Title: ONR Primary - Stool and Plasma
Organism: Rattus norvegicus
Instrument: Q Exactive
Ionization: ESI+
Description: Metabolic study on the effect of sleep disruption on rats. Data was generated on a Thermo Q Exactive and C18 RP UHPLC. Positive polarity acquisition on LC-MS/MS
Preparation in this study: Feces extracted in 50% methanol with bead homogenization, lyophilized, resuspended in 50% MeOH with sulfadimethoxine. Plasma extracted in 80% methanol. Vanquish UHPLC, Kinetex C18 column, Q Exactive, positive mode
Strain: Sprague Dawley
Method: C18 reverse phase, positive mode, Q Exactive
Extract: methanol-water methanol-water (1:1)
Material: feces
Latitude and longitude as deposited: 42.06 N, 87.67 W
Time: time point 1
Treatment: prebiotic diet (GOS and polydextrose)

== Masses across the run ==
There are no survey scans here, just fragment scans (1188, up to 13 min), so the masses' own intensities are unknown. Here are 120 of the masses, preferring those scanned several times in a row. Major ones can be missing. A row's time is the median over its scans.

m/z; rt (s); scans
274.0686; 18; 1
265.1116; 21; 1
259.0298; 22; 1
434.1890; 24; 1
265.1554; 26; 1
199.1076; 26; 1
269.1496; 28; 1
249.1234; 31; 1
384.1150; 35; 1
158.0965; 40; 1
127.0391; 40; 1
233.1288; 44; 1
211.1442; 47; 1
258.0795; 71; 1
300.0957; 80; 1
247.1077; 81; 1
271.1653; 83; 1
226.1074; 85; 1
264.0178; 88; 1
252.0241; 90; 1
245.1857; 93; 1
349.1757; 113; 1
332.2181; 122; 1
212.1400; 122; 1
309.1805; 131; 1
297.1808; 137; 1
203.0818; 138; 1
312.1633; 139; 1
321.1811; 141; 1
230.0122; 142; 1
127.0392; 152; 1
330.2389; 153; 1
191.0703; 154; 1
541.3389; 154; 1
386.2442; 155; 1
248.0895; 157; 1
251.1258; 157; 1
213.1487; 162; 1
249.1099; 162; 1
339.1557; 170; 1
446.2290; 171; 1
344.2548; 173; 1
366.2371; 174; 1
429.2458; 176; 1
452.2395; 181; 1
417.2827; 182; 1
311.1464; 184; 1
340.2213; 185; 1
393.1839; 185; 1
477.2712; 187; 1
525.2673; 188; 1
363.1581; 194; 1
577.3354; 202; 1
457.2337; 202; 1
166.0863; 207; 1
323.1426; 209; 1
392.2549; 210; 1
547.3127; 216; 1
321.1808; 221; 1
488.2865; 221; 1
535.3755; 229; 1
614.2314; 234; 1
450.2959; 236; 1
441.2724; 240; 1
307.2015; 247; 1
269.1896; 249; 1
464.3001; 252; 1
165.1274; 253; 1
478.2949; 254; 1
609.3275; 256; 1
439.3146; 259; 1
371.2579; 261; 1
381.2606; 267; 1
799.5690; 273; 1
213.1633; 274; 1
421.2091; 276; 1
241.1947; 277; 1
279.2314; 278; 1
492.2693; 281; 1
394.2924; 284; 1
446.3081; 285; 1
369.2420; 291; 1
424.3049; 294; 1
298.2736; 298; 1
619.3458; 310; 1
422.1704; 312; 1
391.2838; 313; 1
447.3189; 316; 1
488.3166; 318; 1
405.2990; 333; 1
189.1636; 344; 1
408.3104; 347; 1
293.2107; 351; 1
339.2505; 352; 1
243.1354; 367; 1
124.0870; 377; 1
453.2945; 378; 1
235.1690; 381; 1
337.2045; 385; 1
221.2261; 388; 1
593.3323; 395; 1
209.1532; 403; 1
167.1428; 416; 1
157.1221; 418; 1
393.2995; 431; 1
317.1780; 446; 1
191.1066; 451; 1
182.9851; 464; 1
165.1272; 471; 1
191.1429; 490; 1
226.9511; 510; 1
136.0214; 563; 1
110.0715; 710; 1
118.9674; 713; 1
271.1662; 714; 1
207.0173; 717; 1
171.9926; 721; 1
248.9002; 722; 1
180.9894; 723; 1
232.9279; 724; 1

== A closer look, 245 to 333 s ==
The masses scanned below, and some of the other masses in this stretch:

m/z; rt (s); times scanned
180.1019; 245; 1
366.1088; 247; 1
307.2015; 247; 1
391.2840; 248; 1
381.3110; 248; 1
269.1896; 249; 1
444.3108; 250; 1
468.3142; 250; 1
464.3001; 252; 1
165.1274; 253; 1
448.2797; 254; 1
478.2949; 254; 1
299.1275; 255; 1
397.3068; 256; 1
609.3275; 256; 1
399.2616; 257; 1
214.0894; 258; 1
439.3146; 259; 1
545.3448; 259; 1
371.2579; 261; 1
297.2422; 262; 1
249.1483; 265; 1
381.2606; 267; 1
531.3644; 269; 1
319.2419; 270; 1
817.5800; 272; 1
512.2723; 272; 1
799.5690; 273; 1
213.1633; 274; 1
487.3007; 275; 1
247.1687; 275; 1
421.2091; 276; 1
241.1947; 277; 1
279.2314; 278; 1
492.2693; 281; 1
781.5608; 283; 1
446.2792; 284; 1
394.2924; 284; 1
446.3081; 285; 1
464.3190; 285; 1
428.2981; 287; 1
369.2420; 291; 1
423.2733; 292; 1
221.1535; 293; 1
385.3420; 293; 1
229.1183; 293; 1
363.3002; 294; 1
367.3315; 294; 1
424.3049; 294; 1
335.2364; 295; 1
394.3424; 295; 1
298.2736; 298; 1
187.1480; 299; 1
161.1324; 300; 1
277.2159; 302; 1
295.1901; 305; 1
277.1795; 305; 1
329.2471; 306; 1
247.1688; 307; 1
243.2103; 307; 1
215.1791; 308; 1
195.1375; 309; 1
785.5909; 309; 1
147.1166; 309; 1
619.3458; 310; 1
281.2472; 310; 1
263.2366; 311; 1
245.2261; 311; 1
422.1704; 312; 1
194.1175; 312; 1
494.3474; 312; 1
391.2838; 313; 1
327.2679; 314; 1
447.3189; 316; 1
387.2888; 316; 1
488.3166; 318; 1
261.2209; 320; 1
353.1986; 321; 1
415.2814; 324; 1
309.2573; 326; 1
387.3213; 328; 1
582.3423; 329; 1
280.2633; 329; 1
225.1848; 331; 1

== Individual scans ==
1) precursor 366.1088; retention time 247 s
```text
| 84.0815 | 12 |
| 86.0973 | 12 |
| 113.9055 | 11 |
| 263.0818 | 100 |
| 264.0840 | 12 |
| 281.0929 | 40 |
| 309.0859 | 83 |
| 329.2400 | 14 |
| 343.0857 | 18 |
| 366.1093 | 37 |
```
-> Fragments with one fitting formula: 86.0973 C5H12N+, 84.0815 C5H10N+.

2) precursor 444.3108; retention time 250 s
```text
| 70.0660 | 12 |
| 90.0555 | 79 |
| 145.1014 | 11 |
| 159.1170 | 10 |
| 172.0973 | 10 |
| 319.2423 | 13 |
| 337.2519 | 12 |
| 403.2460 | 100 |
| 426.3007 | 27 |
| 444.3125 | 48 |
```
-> Composition C27H42NO4+; not identified further. Estimated probability 1.00. Class: Steroids and steroid derivatives.
Peaks: 444.3125: C27H42NO4+ (precursor) | 426.3007: C27H40NO3+ (H2O lost) | 337.2519: C24H33O+ | 319.2423: C24H31+ | 172.0973: C8H14NO3+ | 159.1170: C12H15+ | 145.1014: C11H13+ | 90.0555: C3H8NO2+ | 70.0660: C4H8N+

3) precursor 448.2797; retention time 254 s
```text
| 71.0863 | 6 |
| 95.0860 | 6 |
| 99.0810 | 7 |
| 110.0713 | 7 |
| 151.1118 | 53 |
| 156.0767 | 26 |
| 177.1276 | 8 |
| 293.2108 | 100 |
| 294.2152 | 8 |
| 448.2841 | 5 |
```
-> Fragments with one fitting formula: 156.0767 C6H10N3O2+, 151.1118 C10H15O+, 110.0713 C5H8N3+, 99.0810 C6H11O+, 95.0860 C7H11+, 71.0863 C5H11+. Tentative formulas, best first: C24H38N3O5+ 0.48.

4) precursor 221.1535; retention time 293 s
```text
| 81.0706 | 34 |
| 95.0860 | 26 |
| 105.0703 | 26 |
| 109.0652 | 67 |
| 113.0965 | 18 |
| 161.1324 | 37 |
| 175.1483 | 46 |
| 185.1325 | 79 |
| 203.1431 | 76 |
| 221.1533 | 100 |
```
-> Composition C14H21O2+; not identified further. Estimated probability 0.99.
Peaks: 221.1533: C14H21O2+ (precursor) | 203.1431: C14H19O+ (H2O lost) | 185.1325: C14H17+ (2 H2O lost) | 175.1483: C13H19+ (CH2O2 lost) | 161.1324: C12H17+ (C2H4O2 lost) | 113.0965: C7H13O+ | 109.0652: C7H9O+ | 105.0703: C8H9+ | 95.0860: C7H11+ | 81.0706: C6H9+

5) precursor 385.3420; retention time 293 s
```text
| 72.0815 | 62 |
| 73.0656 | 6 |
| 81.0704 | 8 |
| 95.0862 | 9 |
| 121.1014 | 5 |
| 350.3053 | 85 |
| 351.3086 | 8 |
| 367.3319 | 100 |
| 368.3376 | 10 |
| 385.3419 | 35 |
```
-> Ion C22H45N2O3+, likely [M+H]+ of C22H44N2O3; structure open. Estimated probability 0.98.
Peaks: 385.3419: C22H45N2O3+ (precursor) | 367.3319: C22H43N2O2+ (H2O lost) | 350.3053: C22H40NO2+ (H2O + NH3 lost) | 121.1014: C9H13+ | 95.0862: C7H11+ | 81.0704: C6H9+ | 73.0656: C4H9O+ | 72.0815: C4H10N+

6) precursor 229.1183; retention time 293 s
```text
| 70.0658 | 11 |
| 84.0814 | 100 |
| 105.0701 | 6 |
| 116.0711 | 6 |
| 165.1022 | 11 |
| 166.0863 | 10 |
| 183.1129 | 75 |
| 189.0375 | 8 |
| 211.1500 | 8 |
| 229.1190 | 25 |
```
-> Ion C10H17N2O4+, likely [M+H]+ of C10H16N2O4; structure open. Estimated probability 0.89. Class: Carboxylic acids and derivatives.
Peaks: 229.1190: C10H17N2O4+ (precursor) | 183.1129: C9H15N2O2+ (CH2O2 lost) | 166.0863: C9H12NO2+ (CH5NO2 lost) | 165.1022: C9H13N2O+ (CH2O2 + H2O lost) | 116.0711: C5H10NO2+ | 105.0701: C8H9+ | 84.0814: C5H10N+ | 70.0658: C4H8N+
Candidates for C10H16N2O4 [M+H]+, with the chance of each: 2-amino-6-{[(prop-2-yn-1-yloxy)carbonyl]amino}hexanoic acid, C#CCOC(=O)NCCCCC(N)C(=O)O, p=0.12 | 2-amino-6-(2,5-dioxopyrrolidin-1-yl)hexanoic acid, NC(CCCCN1C(=O)CCC1=O)C(=O)O, p=0.06 | none of these, p=0.82

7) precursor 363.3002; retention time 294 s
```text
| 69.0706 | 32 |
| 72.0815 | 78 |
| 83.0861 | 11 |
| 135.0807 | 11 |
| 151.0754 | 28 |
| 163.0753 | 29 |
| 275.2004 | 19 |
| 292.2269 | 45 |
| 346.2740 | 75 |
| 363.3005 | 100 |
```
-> Ion C22H39N2O2+, likely [M+H]+ of C22H38N2O2; structure open. Estimated probability 0.81.
Peaks: 363.3005: C22H39N2O2+ (precursor) | 346.2740: C22H36NO2+ (NH3 lost) | 292.2269: C18H30NO2+ (C4H9N lost) | 275.2004: C18H27O2+ (C4H12N2 lost) | 163.0753: C10H11O2+ | 151.0754: C9H11O2+ | 135.0807: C9H11O+ | 83.0861: C6H11+ | 72.0815: C4H10N+ | 69.0706: C5H9+

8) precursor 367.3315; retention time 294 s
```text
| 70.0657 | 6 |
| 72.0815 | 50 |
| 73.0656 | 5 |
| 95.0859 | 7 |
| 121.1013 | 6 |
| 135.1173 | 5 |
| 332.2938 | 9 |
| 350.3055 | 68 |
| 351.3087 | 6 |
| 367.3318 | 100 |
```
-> Comes out with scan 5, and the two masses fit one molecule, C22H44N2O3, as [M+H]+ there and [M+H-H2O]+ here. That would make the ion C22H43N2O2+.
Peaks: 367.3318: C22H43N2O2+ (precursor) | 350.3055: C22H40NO2+ (NH3 lost) | 135.1173: C10H15+ | 121.1013: C9H13+ | 95.0859: C7H11+ | 73.0656: C4H9O+ | 72.0815: C4H10N+ | 70.0657: C4H8N+

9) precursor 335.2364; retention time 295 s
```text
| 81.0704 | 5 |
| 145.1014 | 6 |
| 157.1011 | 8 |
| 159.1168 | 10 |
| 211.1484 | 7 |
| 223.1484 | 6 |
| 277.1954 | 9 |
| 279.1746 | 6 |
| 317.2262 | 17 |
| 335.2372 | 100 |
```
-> Composition C24H31O+; not identified further. Estimated probability 0.98.
Peaks: 335.2372: C24H31O+ (precursor) | 317.2262: C24H29+ (H2O lost) | 279.1746: C20H23O+ (C4H8 lost) | 277.1954: C21H25+ (C3H6O lost) | 223.1484: C17H19+ | 211.1484: C16H19+ | 159.1168: C12H15+ | 157.1011: C12H13+ | 145.1014: C11H13+ | 81.0704: C6H9+

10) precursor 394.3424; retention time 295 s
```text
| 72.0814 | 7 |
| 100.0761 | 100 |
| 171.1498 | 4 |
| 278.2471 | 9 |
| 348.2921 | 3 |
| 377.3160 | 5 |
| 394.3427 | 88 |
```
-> Ion C23H44N3O2+, likely [M+H]+ of C23H43N3O2; structure open. Estimated probability 0.98.
Peaks: 394.3427: C23H44N3O2+ (precursor) | 377.3160: C23H41N2O2+ (NH3 lost) | 171.1498: C9H19N2O+ | 100.0761: C5H10NO+ | 72.0814: C4H10N+
Candidates for C23H43N3O2 [M+H]+, with the chance of each: CCCCCC=CCC=CCCCC(=O)NCCCCNCCCNC(C)=O (in silico), p=0.15 | none of these, p=0.85

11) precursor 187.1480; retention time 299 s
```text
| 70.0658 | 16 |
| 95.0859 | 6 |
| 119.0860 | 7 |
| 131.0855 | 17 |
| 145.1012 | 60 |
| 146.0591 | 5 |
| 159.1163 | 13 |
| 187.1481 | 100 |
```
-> Precursor loses C2H4 to 159.1163, C3H6 to 145.1012, C4H8 to 131.0855, C5H8 to 119.0860. Fragments with one fitting formula: 145.1012 C11H13+, 131.0855 C10H11+, 119.0860 C9H11+, 95.0859 C7H11+.

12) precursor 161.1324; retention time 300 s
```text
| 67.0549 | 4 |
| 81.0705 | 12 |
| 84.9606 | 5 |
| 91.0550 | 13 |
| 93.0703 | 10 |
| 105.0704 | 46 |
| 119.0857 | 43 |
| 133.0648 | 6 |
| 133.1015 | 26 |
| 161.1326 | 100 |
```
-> Composition C12H17+; not identified further. Estimated probability 0.99.
Peaks: 161.1326: C12H17+ (precursor) | 133.1015: C10H13+ (C2H4 lost) | 119.0857: C9H11+ (C3H6 lost) | 105.0704: C8H9+ (C4H8 lost) | 93.0703: C7H9+ (C5H8 lost) | 91.0550: C7H7+ (C5H10 lost) | 81.0705: C6H9+ (C6H8 lost) | 67.0549: C5H7+ (C7H10 lost)

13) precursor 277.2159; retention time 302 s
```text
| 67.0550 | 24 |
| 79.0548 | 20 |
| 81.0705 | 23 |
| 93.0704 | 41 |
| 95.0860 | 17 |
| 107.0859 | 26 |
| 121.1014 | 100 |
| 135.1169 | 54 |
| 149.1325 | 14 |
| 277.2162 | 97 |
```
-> Composition C18H29O2+; not identified further. Estimated probability 1.00. Class: Fatty Acyls.
Peaks: 277.2162: C18H29O2+ (precursor) | 149.1325: C11H17+ | 135.1169: C10H15+ | 121.1014: C9H13+ | 107.0859: C8H11+ | 95.0860: C7H11+ | 93.0704: C7H9+ | 81.0705: C6H9+ | 79.0548: C6H7+ | 67.0550: C5H7+

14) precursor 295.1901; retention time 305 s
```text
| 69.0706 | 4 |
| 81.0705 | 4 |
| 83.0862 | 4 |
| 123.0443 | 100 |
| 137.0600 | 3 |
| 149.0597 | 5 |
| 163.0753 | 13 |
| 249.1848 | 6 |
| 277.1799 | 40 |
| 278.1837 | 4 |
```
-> Ion C17H27O4+, likely [M+H]+ of C17H26O4; structure open. Estimated probability 0.99.
Peaks: 277.1799: C17H25O3+ (H2O lost) | 249.1848: C16H25O2+ (CH2O2 lost) | 163.0753: C10H11O2+ | 149.0597: C9H9O2+ | 123.0443: C7H7O2+ | 83.0862: C6H11+
Candidates for C17H26O4 [M+H]+, with the chance of each: O=C(O)CCCCCCCCCCc1cc(O)cc(O)c1 (in silico), p=0.20 | 11-(3,4-dihydroxyphenyl)undecanoic acid, O=C(O)CCCCCCCCCCc1ccc(O)c(O)c1, p=0.04 | none of these, p=0.76

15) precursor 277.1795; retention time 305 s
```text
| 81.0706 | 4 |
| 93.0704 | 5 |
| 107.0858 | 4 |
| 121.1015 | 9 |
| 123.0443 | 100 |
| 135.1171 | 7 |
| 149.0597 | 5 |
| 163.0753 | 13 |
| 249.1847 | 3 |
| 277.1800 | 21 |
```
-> Elutes with scan 14, and the two masses fit one molecule, C17H26O4, as [M+H]+ there and [M+H-H2O]+ here. So this ion is probably C17H25O3+.
Peaks: 277.1800: C17H25O3+ (precursor) | 163.0753: C10H11O2+ | 149.0597: C9H9O2+ | 135.1171: C10H15+ | 123.0443: C7H7O2+ | 121.1015: C9H13+ | 93.0704: C7H9+

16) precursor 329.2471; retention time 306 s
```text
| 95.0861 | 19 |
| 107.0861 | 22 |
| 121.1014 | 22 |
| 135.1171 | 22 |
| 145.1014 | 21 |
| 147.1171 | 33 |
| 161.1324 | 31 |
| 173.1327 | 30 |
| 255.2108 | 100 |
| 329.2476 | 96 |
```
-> Composition C22H33O2+; not identified further. Estimated probability 1.00. Class: Steroids and steroid derivatives.
Peaks: 329.2476: C22H33O2+ (precursor) | 255.2108: C19H27+ (C3H6O2 lost) | 173.1327: C13H17+ | 161.1324: C12H17+ | 147.1171: C11H15+ | 145.1014: C11H13+ | 135.1171: C10H15+ | 121.1014: C9H13+ | 107.0861: C8H11+ | 95.0861: C7H11+

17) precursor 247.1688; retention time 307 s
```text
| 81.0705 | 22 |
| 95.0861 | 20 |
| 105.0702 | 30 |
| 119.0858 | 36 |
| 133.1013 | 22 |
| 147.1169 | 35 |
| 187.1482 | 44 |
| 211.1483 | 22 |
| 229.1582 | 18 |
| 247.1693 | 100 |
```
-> Composition C16H23O2+; not identified further. Estimated probability 1.00.
Peaks: 247.1693: C16H23O2+ (precursor) | 229.1582: C16H21O+ (H2O lost) | 211.1483: C16H19+ (2 H2O lost) | 187.1482: C14H19+ (C2H4O2 lost) | 147.1169: C11H15+ | 133.1013: C10H13+ | 119.0858: C9H11+ | 105.0702: C8H9+ | 95.0861: C7H11+ | 81.0705: C6H9+

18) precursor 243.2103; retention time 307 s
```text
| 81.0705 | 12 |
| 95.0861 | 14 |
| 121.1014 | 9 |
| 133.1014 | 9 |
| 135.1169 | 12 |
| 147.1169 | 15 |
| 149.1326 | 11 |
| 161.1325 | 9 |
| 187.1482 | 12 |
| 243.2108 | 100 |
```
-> Composition C18H27+; not identified further. Estimated probability 1.00.
Peaks: 243.2108: C18H27+ (precursor) | 187.1482: C14H19+ (C4H8 lost) | 161.1325: C12H17+ (C6H10 lost) | 149.1326: C11H17+ (C7H10 lost) | 147.1169: C11H15+ (C7H12 lost) | 135.1169: C10H15+ | 133.1014: C10H13+ | 121.1014: C9H13+ | 95.0861: C7H11+ | 81.0705: C6H9+

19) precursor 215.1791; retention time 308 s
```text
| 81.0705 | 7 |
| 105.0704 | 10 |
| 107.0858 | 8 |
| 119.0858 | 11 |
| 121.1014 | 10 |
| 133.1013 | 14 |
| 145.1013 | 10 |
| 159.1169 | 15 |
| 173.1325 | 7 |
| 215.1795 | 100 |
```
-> Composition C16H23+; not identified further. Possibly formed in the source. Estimated probability 1.00.
Peaks: 215.1795: C16H23+ (precursor) | 173.1325: C13H17+ (C3H6 lost) | 159.1169: C12H15+ (C4H8 lost) | 145.1013: C11H13+ (C5H10 lost) | 133.1013: C10H13+ (C6H10 lost) | 121.1014: C9H13+ (C7H10 lost) | 119.0858: C9H11+ (C7H12 lost) | 107.0858: C8H11+ | 105.0704: C8H9+ | 81.0705: C6H9+

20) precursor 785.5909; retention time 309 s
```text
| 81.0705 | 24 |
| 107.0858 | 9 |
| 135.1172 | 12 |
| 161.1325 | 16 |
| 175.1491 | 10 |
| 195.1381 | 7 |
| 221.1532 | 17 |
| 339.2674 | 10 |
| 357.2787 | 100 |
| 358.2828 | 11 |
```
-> Composition C48H81O8+; not identified further. Estimated probability 1.00. Class: Steroids and steroid derivatives.
Peaks: 357.2787: C24H37O2+ | 221.1532: C14H21O2+ | 195.1381: C12H19O2+ | 175.1491: C13H19+ | 161.1325: C12H17+ | 135.1172: C10H15+ | 107.0858: C8H11+ | 81.0705: C6H9+

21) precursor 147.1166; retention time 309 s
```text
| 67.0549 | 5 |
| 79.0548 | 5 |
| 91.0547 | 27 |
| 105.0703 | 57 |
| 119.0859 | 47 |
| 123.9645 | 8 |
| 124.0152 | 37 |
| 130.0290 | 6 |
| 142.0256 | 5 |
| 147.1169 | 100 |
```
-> Composition C11H15+; not identified further. Estimated probability 1.00.
Peaks: 147.1169: C11H15+ (precursor) | 119.0859: C9H11+ (C2H4 lost) | 105.0703: C8H9+ (C3H6 lost) | 91.0547: C7H7+ (C4H8 lost) | 79.0548: C6H7+ (C5H8 lost) | 67.0549: C5H7+ (C6H8 lost)

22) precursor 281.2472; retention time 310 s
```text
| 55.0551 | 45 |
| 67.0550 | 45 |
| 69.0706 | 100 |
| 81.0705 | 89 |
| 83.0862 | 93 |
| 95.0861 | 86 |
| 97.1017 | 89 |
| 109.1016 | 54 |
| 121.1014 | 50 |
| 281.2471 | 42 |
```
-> Composition C18H33O2+; not identified further. Estimated probability 1.00. Class: Fatty Acyls.
Peaks: 281.2471: C18H33O2+ (precursor) | 121.1014: C9H13+ | 109.1016: C8H13+ | 97.1017: C7H13+ | 95.0861: C7H11+ | 83.0862: C6H11+ | 81.0705: C6H9+ | 69.0706: C5H9+ | 67.0550: C5H7+ | 55.0551: C4H7+

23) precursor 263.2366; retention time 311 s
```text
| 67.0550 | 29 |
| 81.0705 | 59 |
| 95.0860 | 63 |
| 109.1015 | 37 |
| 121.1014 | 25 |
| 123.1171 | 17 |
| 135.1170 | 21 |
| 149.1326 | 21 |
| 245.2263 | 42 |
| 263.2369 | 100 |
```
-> Composition C18H31O+; not identified further. Estimated probability 1.00. Class: Fatty Acyls.
Peaks: 263.2369: C18H31O+ (precursor) | 245.2263: C18H29+ (H2O lost) | 149.1326: C11H17+ | 135.1170: C10H15+ | 123.1171: C9H15+ | 121.1014: C9H13+ | 109.1015: C8H13+ | 95.0860: C7H11+ | 81.0705: C6H9+ | 67.0550: C5H7+

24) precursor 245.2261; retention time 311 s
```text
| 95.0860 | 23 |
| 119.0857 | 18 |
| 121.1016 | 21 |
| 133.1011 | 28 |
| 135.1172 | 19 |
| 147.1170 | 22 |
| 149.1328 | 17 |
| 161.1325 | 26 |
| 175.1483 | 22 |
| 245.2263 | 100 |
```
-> Composition C18H29+; not identified further. Estimated probability 1.00.
Peaks: 245.2263: C18H29+ (precursor) | 175.1483: C13H19+ (C5H10 lost) | 161.1325: C12H17+ (C6H12 lost) | 149.1328: C11H17+ (C7H12 lost) | 147.1170: C11H15+ (C7H14 lost) | 135.1172: C10H15+ | 133.1011: C10H13+ | 121.1016: C9H13+ | 119.0857: C9H11+ | 95.0860: C7H11+

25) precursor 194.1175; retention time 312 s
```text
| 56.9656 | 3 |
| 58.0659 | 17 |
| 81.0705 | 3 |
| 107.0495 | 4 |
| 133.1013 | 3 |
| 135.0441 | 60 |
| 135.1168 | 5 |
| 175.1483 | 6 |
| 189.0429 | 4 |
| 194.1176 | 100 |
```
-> Composition C11H16NO2+; not identified further. Estimated probability 1.00.
Peaks: 194.1176: C11H16NO2+ (precursor) | 135.1168: C10H15+ (CHNO2 lost) | 135.0441: C8H7O2+ (C3H9N lost) | 133.1013: C10H13+ (CH3NO2 lost) | 107.0495: C7H7O+ (C4H9NO lost) | 81.0705: C6H9+ | 58.0659: C3H8N+

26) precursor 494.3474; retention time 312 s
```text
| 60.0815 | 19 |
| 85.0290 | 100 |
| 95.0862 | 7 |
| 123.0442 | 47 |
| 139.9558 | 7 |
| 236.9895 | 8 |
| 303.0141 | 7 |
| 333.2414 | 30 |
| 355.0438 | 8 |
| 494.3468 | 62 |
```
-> acylcarnitine; CAR 21:4;O2; C28H47NO6; [M+H]+.
Peaks: 494.3468: C28H48NO6+ (precursor) | 123.0442: C7H7O2+ | 95.0862: C7H11+ | 85.0290: C4H5O2+ | 60.0815: C3H10N+

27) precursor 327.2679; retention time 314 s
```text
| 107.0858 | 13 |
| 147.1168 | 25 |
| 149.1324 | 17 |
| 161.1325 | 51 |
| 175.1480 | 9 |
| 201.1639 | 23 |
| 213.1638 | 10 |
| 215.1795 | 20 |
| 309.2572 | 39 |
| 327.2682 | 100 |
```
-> Composition C23H35O+; not identified further. Estimated probability 1.00. Class: Steroids and steroid derivatives.
Peaks: 327.2682: C23H35O+ (precursor) | 309.2572: C23H33+ (H2O lost) | 215.1795: C16H23+ | 213.1638: C16H21+ | 201.1639: C15H21+ | 175.1480: C13H19+ | 161.1325: C12H17+ | 149.1324: C11H17+ | 147.1168: C11H15+ | 107.0858: C8H11+

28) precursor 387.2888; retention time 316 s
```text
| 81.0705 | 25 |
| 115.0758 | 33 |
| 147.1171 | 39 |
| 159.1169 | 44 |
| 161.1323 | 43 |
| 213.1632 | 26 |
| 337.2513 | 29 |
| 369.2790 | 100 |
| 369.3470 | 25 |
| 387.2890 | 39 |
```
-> Composition C25H39O3+; not identified further. Estimated probability 1.00. Class: Steroids and steroid derivatives.
Peaks: 387.2890: C25H39O3+ (precursor) | 369.2790: C25H37O2+ (H2O lost) | 161.1323: C12H17+ | 159.1169: C12H15+ | 147.1171: C11H15+ | 115.0758: C6H11O2+ | 81.0705: C6H9+

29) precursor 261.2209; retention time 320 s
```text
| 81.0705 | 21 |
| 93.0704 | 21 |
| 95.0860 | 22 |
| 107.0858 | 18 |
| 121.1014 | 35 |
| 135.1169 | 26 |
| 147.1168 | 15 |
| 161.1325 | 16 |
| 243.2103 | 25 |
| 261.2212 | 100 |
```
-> Composition C18H29O+; not identified further. Estimated probability 1.00. Class: Fatty Acyls.
Peaks: 261.2212: C18H29O+ (precursor) | 243.2103: C18H27+ (H2O lost) | 161.1325: C12H17+ | 147.1168: C11H15+ | 135.1169: C10H15+ | 121.1014: C9H13+ | 107.0858: C8H11+ | 95.0860: C7H11+ | 93.0704: C7H9+ | 81.0705: C6H9+

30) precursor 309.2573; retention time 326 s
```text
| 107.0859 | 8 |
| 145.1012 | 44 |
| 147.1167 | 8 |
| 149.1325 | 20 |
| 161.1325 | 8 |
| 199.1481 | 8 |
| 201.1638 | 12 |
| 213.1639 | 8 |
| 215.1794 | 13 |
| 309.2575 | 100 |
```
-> Composition C23H33+; not identified further. Possibly formed in the source. Estimated probability 0.94.
Peaks: 309.2575: C23H33+ (precursor) | 215.1794: C16H23+ (C7H10 lost) | 213.1639: C16H21+ (C7H12 lost) | 201.1638: C15H21+ | 199.1481: C15H19+ | 161.1325: C12H17+ | 149.1325: C11H17+ | 147.1167: C11H15+ | 145.1012: C11H13+ | 107.0859: C8H11+

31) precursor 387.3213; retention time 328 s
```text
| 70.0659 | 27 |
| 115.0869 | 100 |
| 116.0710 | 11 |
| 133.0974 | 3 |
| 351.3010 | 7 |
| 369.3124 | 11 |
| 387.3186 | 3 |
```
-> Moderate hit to 3-hydroxyhexadecanoyl ornithine, CCCCCCCCCCCCCC(O)CC(=O)NC(CCCN)C(=O)O; C21H42N2O4 as [M+H]+. The formula is firmer than the structure. The spectrum does not separate it from (3-hydroxypentadecanoyl)lysine.
Peaks: 387.3186: C21H43N2O4+ (precursor) | 369.3124: C21H41N2O3+ (H2O lost) | 351.3010: C21H39N2O2+ (2 H2O lost) | 133.0974: C5H13N2O2+ | 116.0710: C5H10NO2+ | 115.0869: C5H11N2O+ | 70.0659: C4H8N+

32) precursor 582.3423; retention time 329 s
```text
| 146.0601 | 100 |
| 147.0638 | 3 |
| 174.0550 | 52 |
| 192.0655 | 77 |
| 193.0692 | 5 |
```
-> Composition C34H48NO7+; not identified further. Estimated probability 0.98. Class: Steroids and steroid derivatives.
Peaks: 192.0655: C10H10NO3+ | 174.0550: C10H8NO2+ | 146.0601: C9H8NO+

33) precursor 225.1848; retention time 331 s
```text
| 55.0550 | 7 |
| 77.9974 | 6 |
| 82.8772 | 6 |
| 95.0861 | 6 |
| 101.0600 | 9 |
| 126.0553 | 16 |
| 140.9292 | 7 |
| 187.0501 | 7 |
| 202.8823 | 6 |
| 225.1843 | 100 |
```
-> Ion formula probably C14H25O2+.

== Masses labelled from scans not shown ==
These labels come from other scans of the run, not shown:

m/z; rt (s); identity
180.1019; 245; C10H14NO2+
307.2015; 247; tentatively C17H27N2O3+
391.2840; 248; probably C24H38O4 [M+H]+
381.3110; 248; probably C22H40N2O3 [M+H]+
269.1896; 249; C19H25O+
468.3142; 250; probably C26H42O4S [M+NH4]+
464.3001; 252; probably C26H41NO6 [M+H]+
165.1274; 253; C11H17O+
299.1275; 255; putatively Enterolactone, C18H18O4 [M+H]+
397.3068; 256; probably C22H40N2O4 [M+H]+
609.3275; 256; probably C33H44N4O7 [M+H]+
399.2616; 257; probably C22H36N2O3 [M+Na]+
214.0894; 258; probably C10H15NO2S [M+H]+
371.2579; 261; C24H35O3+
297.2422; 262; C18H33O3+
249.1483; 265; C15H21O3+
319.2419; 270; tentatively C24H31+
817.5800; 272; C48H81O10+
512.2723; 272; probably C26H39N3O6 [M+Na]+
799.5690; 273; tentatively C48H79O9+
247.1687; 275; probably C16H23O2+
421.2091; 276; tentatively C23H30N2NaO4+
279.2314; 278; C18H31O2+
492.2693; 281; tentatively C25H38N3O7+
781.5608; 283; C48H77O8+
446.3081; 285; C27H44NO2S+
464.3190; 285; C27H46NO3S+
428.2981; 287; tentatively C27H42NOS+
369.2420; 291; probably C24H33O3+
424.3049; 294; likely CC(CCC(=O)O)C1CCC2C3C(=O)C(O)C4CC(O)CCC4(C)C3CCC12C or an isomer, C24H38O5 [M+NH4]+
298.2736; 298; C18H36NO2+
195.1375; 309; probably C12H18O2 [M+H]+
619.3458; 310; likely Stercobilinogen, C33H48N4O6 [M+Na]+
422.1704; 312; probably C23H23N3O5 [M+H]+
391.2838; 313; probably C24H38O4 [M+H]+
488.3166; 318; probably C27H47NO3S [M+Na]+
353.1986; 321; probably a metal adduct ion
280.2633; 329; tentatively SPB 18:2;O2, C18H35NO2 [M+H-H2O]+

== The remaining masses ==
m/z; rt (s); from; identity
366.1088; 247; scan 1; no label
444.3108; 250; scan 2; C27H42NO4+
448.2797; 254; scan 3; no label
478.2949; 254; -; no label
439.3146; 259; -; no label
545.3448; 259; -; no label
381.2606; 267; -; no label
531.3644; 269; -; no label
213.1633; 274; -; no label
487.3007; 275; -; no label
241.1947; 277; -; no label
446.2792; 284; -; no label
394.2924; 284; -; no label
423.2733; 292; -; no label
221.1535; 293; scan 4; C14H21O2+
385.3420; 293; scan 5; probably C22H44N2O3 [M+H]+
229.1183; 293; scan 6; probably C10H16N2O4 [M+H]+
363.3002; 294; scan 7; probably C22H38N2O2 [M+H]+
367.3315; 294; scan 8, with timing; probably [M+H-H2O]+ of the molecule that gives 385.3420 (C22H44N2O3)
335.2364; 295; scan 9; C24H31O+
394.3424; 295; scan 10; probably C23H43N3O2 [M+H]+
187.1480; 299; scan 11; no label
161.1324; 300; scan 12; C12H17+
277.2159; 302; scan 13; C18H29O2+
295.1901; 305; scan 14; probably C17H26O4 [M+H]+
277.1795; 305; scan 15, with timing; probably [M+H-H2O]+ of the molecule that gives 295.1901 (C17H26O4)
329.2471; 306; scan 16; C22H33O2+
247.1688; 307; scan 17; C16H23O2+
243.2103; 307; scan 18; C18H27+
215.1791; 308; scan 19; C16H23+
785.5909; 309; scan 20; C48H81O8+
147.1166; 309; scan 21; C11H15+
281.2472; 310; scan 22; C18H33O2+
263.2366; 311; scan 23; C18H31O+
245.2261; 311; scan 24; C18H29+
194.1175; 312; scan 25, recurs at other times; C11H16NO2+ (perhaps background, or a peak's tail)
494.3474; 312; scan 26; CAR 21:4;O2, C28H47NO6 [M+H]+
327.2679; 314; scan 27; C23H35O+
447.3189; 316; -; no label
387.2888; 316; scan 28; C25H39O3+
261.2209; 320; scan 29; C18H29O+
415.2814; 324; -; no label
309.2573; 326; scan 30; probably C23H33+
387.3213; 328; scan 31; tentatively 3-hydroxyhexadecanoyl ornithine or an isomer, C21H42N2O4 [M+H]+
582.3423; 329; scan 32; C34H48NO7+
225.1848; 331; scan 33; tentatively C14H25O2+

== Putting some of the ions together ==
- At 293 s, 2 masses probably come from one molecule, C22H44N2O3: 385.3420 [M+H]+ and 367.3315 [M+H-H2O]+.
- At 305 s, 2 masses probably come from one molecule, C17H26O4: 295.1901 [M+H]+ and 277.1795 [M+H-H2O]+.